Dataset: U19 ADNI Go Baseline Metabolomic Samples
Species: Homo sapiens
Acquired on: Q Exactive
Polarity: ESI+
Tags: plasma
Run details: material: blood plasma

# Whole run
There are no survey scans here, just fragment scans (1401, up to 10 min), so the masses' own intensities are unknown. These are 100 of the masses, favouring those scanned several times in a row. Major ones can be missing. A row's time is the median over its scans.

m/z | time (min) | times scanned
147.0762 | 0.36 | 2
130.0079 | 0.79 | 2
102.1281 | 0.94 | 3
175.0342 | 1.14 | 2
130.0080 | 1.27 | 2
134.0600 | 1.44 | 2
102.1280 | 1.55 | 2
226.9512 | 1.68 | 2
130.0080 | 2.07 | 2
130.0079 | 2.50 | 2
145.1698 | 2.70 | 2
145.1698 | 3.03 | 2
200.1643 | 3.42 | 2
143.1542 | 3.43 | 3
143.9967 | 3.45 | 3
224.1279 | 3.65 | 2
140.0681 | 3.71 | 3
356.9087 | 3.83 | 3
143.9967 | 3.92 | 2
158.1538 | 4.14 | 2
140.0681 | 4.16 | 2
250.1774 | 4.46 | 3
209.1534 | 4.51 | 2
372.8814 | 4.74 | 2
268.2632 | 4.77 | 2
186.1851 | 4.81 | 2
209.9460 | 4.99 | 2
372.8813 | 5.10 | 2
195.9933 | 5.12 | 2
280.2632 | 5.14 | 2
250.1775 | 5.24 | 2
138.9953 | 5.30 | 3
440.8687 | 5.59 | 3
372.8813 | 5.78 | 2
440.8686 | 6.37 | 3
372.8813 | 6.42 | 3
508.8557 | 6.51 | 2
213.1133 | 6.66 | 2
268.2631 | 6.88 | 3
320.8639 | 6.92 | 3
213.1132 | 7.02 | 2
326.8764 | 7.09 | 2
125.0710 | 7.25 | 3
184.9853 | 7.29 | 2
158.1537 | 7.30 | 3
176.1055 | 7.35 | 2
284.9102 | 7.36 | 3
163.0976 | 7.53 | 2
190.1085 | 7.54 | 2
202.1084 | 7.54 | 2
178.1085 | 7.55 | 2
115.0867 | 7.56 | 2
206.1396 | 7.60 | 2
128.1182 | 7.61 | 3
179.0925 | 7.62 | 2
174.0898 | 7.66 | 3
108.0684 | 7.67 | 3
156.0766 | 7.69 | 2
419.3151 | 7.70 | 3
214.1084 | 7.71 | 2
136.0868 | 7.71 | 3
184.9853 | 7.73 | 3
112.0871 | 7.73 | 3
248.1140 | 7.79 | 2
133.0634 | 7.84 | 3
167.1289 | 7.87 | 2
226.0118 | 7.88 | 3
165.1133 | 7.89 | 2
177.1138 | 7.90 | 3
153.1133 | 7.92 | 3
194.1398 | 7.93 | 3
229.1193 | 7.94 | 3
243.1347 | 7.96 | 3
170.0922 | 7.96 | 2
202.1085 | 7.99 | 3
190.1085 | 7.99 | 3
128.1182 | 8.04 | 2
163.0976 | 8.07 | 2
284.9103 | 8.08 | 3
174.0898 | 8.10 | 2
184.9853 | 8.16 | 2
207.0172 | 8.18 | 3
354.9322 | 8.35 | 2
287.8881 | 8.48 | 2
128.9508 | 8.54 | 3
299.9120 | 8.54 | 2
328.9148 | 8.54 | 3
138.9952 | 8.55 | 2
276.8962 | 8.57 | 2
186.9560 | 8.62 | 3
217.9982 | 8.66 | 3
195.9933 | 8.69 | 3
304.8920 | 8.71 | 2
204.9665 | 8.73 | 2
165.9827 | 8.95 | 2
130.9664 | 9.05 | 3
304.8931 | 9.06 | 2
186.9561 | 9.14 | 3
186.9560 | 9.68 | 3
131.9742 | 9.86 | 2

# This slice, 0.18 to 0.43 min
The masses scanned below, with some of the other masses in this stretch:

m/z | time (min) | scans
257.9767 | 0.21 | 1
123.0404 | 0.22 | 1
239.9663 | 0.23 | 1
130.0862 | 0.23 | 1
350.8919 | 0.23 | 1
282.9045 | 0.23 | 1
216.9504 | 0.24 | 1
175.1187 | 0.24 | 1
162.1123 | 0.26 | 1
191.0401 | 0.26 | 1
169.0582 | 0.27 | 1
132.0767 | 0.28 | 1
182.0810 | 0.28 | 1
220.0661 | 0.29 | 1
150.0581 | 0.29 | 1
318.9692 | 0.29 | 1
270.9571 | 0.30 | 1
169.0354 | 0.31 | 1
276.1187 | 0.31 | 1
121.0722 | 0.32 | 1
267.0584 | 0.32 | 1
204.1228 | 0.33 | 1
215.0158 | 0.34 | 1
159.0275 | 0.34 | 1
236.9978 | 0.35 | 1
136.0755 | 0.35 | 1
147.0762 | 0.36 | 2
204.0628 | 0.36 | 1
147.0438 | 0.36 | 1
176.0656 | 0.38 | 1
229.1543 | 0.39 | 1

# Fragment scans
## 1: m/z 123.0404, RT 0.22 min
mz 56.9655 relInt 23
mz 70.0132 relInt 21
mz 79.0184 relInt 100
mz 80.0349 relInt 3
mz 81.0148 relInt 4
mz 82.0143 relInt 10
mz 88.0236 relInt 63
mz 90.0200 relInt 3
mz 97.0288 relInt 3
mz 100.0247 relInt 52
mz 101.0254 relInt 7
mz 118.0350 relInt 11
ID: Reads as magnesium adduct ion (MgC4H7N2O+). A better scan would help confirm this.

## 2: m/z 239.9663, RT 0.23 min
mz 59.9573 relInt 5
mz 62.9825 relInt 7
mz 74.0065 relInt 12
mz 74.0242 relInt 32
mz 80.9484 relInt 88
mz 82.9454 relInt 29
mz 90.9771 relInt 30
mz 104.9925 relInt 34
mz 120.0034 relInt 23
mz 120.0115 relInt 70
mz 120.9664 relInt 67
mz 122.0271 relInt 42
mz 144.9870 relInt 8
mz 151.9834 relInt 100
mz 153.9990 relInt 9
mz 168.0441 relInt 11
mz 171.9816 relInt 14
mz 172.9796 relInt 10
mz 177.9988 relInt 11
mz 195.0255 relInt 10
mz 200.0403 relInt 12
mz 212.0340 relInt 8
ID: Reads as inorganic or metal-containing ion. A better scan would help confirm this.

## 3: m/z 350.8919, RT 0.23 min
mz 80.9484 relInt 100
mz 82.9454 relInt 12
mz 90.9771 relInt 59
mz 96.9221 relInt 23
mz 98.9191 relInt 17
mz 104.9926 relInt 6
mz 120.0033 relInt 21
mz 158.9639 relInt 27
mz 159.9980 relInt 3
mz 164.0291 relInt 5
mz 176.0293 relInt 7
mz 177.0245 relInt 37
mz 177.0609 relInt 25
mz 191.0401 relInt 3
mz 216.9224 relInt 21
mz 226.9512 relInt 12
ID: Reads as inorganic or metal-containing ion.

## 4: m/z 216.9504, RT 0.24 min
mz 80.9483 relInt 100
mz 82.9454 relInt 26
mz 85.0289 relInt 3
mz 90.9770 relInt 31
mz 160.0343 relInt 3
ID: Reads as inorganic or metal-containing ion. A better scan would help confirm this.

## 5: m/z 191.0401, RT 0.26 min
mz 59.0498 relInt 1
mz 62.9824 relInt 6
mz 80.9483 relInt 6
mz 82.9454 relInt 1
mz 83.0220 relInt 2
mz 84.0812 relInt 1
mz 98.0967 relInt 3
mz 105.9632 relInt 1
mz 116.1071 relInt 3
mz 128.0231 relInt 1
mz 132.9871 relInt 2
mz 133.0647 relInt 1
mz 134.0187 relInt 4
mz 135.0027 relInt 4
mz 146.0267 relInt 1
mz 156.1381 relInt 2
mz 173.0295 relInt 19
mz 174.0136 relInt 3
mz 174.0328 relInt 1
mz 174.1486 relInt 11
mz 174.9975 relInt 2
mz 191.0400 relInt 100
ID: Mass differences fit NH3 to 174.0136, H2O to 173.0295.

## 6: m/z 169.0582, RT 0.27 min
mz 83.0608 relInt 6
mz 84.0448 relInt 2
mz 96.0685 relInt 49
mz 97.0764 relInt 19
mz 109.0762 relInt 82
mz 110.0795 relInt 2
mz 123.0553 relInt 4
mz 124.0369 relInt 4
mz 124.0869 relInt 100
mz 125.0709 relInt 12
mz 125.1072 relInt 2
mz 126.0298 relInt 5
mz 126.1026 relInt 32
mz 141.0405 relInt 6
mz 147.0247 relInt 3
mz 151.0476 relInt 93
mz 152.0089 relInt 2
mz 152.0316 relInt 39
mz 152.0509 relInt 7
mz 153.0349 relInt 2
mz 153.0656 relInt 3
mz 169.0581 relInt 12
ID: Composition C5H10N2NaO3+; not identified further.

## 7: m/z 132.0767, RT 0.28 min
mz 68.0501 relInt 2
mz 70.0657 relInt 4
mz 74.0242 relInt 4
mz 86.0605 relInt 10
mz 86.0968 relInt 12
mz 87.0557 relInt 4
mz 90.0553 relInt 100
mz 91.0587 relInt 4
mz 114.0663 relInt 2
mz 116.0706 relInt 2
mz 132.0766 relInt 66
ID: [M+H]+ of C4H9N3O2, probably Creatine, CN(CC(=O)O)C(=N)N. Class: Carboxylic acids and derivatives.
Fragment ions: 132.0766: C4H10N3O2+ precursor; 90.0553: C3H8NO2+ loss of CH2N2; 87.0557: C3H7N2O+ loss of CH3NO
Ranked candidates for C4H9N3O2 [M+H]+: 89% Creatine, CN(CC(=O)O)C(=N)N; 11% not listed

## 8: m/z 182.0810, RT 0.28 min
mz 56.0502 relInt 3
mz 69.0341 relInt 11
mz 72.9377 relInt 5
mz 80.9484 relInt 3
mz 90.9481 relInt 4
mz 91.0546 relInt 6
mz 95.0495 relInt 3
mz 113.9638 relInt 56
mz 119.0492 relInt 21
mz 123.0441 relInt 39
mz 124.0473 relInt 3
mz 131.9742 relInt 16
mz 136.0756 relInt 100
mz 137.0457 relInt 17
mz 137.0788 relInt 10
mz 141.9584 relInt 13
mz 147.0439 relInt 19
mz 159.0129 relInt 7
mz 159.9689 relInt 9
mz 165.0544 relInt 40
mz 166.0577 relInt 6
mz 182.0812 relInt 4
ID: C9H11NO3, seen as [M+H]+; assigned to Tyrosine, NC(Cc1ccc(O)cc1)C(=O)O. Class: Carboxylic acids and derivatives.
Fragment ions: 182.0812: C9H12NO3+ precursor; 165.0544: C9H9O3+ loss of NH3; 147.0439: C9H7O2+ loss of H2O + NH3; 136.0756: C8H10NO+ tyrosine immonium; 123.0441: C7H7O2+ loss of C2H5NO; 119.0492: C8H7O+ loss of CH5NO2; 91.0546: C7H7+ benzyl/tropylium; 69.0341: C4H5O+
Ranked candidates for C9H11NO3 [M+H]+: 93% Tyrosine, NC(Cc1ccc(O)cc1)C(=O)O; 7% not listed

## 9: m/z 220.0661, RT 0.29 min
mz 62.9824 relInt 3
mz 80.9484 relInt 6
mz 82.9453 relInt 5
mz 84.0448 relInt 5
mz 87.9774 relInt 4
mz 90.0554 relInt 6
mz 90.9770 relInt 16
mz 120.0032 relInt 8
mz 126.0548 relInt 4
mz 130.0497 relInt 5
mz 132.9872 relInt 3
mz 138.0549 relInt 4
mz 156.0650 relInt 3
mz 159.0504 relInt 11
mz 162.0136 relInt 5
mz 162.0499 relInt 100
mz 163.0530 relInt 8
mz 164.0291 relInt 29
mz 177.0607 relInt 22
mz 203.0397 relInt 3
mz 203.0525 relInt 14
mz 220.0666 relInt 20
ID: Mass differences fit HNCO to 177.0607. Low-mass fragments fit 90.0554 C3H8NO2+.

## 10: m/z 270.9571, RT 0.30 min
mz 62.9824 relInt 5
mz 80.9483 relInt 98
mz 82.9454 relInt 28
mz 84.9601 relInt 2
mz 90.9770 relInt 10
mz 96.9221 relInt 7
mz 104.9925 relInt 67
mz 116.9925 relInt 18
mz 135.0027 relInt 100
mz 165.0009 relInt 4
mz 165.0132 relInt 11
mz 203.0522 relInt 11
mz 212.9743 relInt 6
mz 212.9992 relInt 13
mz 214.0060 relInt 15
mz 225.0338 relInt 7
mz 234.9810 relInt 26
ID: Reads as inorganic or metal-containing ion. A better scan would help confirm this.

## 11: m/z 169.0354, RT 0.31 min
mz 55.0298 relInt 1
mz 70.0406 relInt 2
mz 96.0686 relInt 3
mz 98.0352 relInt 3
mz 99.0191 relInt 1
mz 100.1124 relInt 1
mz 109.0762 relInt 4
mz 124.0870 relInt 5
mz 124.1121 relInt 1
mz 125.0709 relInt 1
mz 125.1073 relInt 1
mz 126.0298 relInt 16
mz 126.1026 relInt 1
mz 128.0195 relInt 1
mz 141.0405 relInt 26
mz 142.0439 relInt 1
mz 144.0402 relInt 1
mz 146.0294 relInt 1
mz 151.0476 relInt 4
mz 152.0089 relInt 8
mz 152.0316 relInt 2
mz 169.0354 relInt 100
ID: [M+H]+ of C5H4N4O3, probably Uric acid, O=c1[nH]c(=O)c2[nH]c(O)nc2[nH]1.
Fragment ions: 169.0354: C5H5N4O3+ precursor; 141.0405: C4H5N4O2+ loss of CO; 126.0298: C4H4N3O2+ loss of HNCO; 98.0352: C3H4N3O+ loss of C2HNO2
Ranked candidates for C5H4N4O3 [M+H]+: 79% Uric acid, O=c1[nH]c(=O)c2[nH]c(O)nc2[nH]1; 5% 2,4-dihydro-1H-pyrazolo[4,3-d]pyrimidine-3,5,7-trione, O=c1[nH]c(=O)c2[nH][nH]c(=O)c2[nH]1; 16% not listed

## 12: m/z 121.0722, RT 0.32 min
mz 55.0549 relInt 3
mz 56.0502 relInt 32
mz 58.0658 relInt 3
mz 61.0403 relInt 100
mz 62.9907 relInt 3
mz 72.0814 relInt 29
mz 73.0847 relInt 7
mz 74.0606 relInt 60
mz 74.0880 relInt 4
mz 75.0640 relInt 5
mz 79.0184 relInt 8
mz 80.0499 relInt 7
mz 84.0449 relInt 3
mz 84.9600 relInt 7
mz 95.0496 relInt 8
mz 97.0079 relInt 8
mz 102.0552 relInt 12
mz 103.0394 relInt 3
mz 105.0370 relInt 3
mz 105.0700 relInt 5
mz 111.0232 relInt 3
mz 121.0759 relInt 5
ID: Best ion formula, uncertain: C2H9N4O2+. The call may need more than this one scan. Some main peaks are unassigned, so the spectrum may be mixed.

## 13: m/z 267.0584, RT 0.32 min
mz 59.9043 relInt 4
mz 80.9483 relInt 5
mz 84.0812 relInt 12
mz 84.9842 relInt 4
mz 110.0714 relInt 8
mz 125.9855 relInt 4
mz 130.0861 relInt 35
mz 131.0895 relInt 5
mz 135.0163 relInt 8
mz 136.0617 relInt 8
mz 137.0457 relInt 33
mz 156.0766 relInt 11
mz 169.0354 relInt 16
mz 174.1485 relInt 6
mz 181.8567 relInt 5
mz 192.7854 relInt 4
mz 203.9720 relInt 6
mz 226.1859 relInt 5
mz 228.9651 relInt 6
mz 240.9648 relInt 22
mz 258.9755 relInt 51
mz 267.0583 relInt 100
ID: Best ion formula, uncertain: C9H12N2NaO6+. Another ion of the same compound would help confirm this.

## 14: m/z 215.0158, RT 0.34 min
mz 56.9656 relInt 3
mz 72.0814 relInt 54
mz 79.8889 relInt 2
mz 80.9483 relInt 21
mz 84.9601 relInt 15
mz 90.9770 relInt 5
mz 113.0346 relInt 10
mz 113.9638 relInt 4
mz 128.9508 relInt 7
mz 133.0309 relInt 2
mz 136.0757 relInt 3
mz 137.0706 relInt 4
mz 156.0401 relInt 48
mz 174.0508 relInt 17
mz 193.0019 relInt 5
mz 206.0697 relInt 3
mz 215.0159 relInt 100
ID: Best ion formula, uncertain: C6H8NaO7+. A better scan would help confirm this. Some main peaks are unassigned, so the spectrum may be mixed.

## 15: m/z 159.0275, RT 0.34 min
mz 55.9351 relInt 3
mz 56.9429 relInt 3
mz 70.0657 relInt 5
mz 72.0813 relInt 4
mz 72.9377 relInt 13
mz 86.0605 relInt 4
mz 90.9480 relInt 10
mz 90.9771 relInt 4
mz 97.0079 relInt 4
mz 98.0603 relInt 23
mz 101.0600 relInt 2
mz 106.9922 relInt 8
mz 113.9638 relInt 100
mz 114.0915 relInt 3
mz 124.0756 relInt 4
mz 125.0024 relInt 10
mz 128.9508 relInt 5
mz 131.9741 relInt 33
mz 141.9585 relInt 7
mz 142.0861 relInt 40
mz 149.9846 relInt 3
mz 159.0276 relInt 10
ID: Reads as inorganic or metal-containing ion. A better scan would help confirm this.

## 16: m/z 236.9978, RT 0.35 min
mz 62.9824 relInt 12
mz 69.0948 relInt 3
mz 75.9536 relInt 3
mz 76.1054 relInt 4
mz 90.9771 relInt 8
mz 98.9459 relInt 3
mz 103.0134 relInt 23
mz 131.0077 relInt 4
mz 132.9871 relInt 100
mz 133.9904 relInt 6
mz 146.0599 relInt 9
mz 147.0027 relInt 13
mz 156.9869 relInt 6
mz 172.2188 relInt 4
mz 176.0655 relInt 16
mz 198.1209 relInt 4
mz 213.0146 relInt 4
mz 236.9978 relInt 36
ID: Reads as inorganic or metal-containing ion. A better scan would help confirm this.

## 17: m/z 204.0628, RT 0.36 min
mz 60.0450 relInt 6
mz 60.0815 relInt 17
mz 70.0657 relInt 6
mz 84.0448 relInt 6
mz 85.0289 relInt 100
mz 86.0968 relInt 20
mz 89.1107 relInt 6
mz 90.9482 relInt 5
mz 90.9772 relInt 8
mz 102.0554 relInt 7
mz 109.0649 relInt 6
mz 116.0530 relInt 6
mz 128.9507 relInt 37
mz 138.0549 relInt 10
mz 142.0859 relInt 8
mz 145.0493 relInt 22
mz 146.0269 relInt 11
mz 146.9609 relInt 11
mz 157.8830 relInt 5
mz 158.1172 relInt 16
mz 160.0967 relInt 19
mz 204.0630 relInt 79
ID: Comes out with scan 8, and the two masses fit one molecule, C9H11NO3, as [M+H]+ there and [M+Na]+ here. Without that clue: Low-mass fragments fit 145.0493 C6H9O4+, 138.0549 C7H8NO2+, 109.0649 C7H9O+, 102.0554 C4H8NO2+, 85.0289 C4H5O2+, 84.0448 C4H6NO+. Commonly read as 85.0289 (the acylcarnitine marker), though other structures fit.

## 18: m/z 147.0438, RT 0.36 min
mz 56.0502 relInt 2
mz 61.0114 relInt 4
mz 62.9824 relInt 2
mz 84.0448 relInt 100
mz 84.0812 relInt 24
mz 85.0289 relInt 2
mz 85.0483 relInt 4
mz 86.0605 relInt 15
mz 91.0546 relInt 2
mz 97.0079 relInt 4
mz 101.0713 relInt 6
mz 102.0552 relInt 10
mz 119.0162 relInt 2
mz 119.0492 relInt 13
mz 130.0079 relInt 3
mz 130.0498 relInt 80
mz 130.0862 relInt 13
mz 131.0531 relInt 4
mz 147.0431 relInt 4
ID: Mass differences fit CO to 119.0492. Low-mass fragments fit 86.0605 C4H8NO+, 84.0812 C5H10N+, 84.0448 C4H6NO+. Commonly read as 84.0812 (lysine or pipecolate immonium), 84.0448 (glutamate or glutamine fragment), though other structures fit.

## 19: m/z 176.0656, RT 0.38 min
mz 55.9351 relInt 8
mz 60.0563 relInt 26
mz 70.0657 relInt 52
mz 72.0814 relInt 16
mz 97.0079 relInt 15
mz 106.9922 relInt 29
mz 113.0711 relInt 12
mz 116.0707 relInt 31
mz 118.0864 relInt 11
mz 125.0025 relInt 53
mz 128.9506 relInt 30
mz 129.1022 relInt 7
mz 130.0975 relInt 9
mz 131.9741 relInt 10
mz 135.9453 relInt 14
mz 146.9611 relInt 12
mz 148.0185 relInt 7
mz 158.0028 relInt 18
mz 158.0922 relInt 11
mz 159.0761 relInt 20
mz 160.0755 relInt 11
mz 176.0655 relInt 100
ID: Low-mass fragments fit 113.0711 C5H9N2O+.

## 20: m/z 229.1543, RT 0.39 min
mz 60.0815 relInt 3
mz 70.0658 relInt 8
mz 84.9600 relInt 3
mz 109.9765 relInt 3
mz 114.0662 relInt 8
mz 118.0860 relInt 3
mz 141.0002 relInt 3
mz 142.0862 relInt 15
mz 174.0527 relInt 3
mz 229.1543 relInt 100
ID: Likely formula C11H20N2O3 ([M+H]+, ion C11H21N2O3+).
Fragment ions: 229.1543: C11H21N2O3+ precursor; 142.0862: C7H12NO2+ loss of C4H9NO; 118.0860: C5H12NO2+; 70.0658: C4H8N+; 60.0815: C3H10N+

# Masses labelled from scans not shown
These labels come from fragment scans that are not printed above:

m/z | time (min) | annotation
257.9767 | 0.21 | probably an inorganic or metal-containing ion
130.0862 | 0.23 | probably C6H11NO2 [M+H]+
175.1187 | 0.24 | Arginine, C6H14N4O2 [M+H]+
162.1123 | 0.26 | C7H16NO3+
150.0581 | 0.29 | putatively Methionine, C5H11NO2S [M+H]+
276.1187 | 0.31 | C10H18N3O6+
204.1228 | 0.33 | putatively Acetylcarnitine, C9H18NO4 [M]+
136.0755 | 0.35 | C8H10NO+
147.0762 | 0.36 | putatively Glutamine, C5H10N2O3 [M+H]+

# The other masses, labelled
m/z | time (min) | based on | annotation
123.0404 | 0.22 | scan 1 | probably a magnesium adduct ion
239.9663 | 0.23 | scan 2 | probably an inorganic or metal-containing ion
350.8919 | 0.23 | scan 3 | probably an inorganic or metal-containing ion
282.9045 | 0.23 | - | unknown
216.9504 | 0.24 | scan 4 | probably an inorganic or metal-containing ion
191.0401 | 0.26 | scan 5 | unknown
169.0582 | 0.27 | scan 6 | probably C5H10N2NaO3+
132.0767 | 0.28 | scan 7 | likely Creatine, C4H9N3O2 [M+H]+
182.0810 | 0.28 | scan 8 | Tyrosine, C9H11NO3 [M+H]+
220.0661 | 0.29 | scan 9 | unknown
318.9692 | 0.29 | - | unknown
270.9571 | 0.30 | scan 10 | probably an inorganic or metal-containing ion
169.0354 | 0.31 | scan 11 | likely Uric acid, C5H4N4O3 [M+H]+
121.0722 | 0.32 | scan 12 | tentatively C2H9N4O2+ (the spectrum may be mixed)
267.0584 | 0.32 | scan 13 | tentatively C9H12N2NaO6+
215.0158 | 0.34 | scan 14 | tentatively C6H8NaO7+ (the spectrum may be mixed)
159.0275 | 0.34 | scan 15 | probably an inorganic or metal-containing ion
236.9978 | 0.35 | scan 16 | probably an inorganic or metal-containing ion
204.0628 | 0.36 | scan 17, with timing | probably [M+Na]+ of the molecule that gives 182.0810 (Tyrosine)
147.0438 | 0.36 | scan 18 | unknown
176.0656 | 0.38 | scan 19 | unknown
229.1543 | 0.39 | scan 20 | probably C11H20N2O3 [M+H]+

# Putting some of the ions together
- At 0.28 min, 2 masses probably come from one molecule, Tyrosine (C9H11NO3): 182.0810 [M+H]+ and 204.0628 [M+Na]+.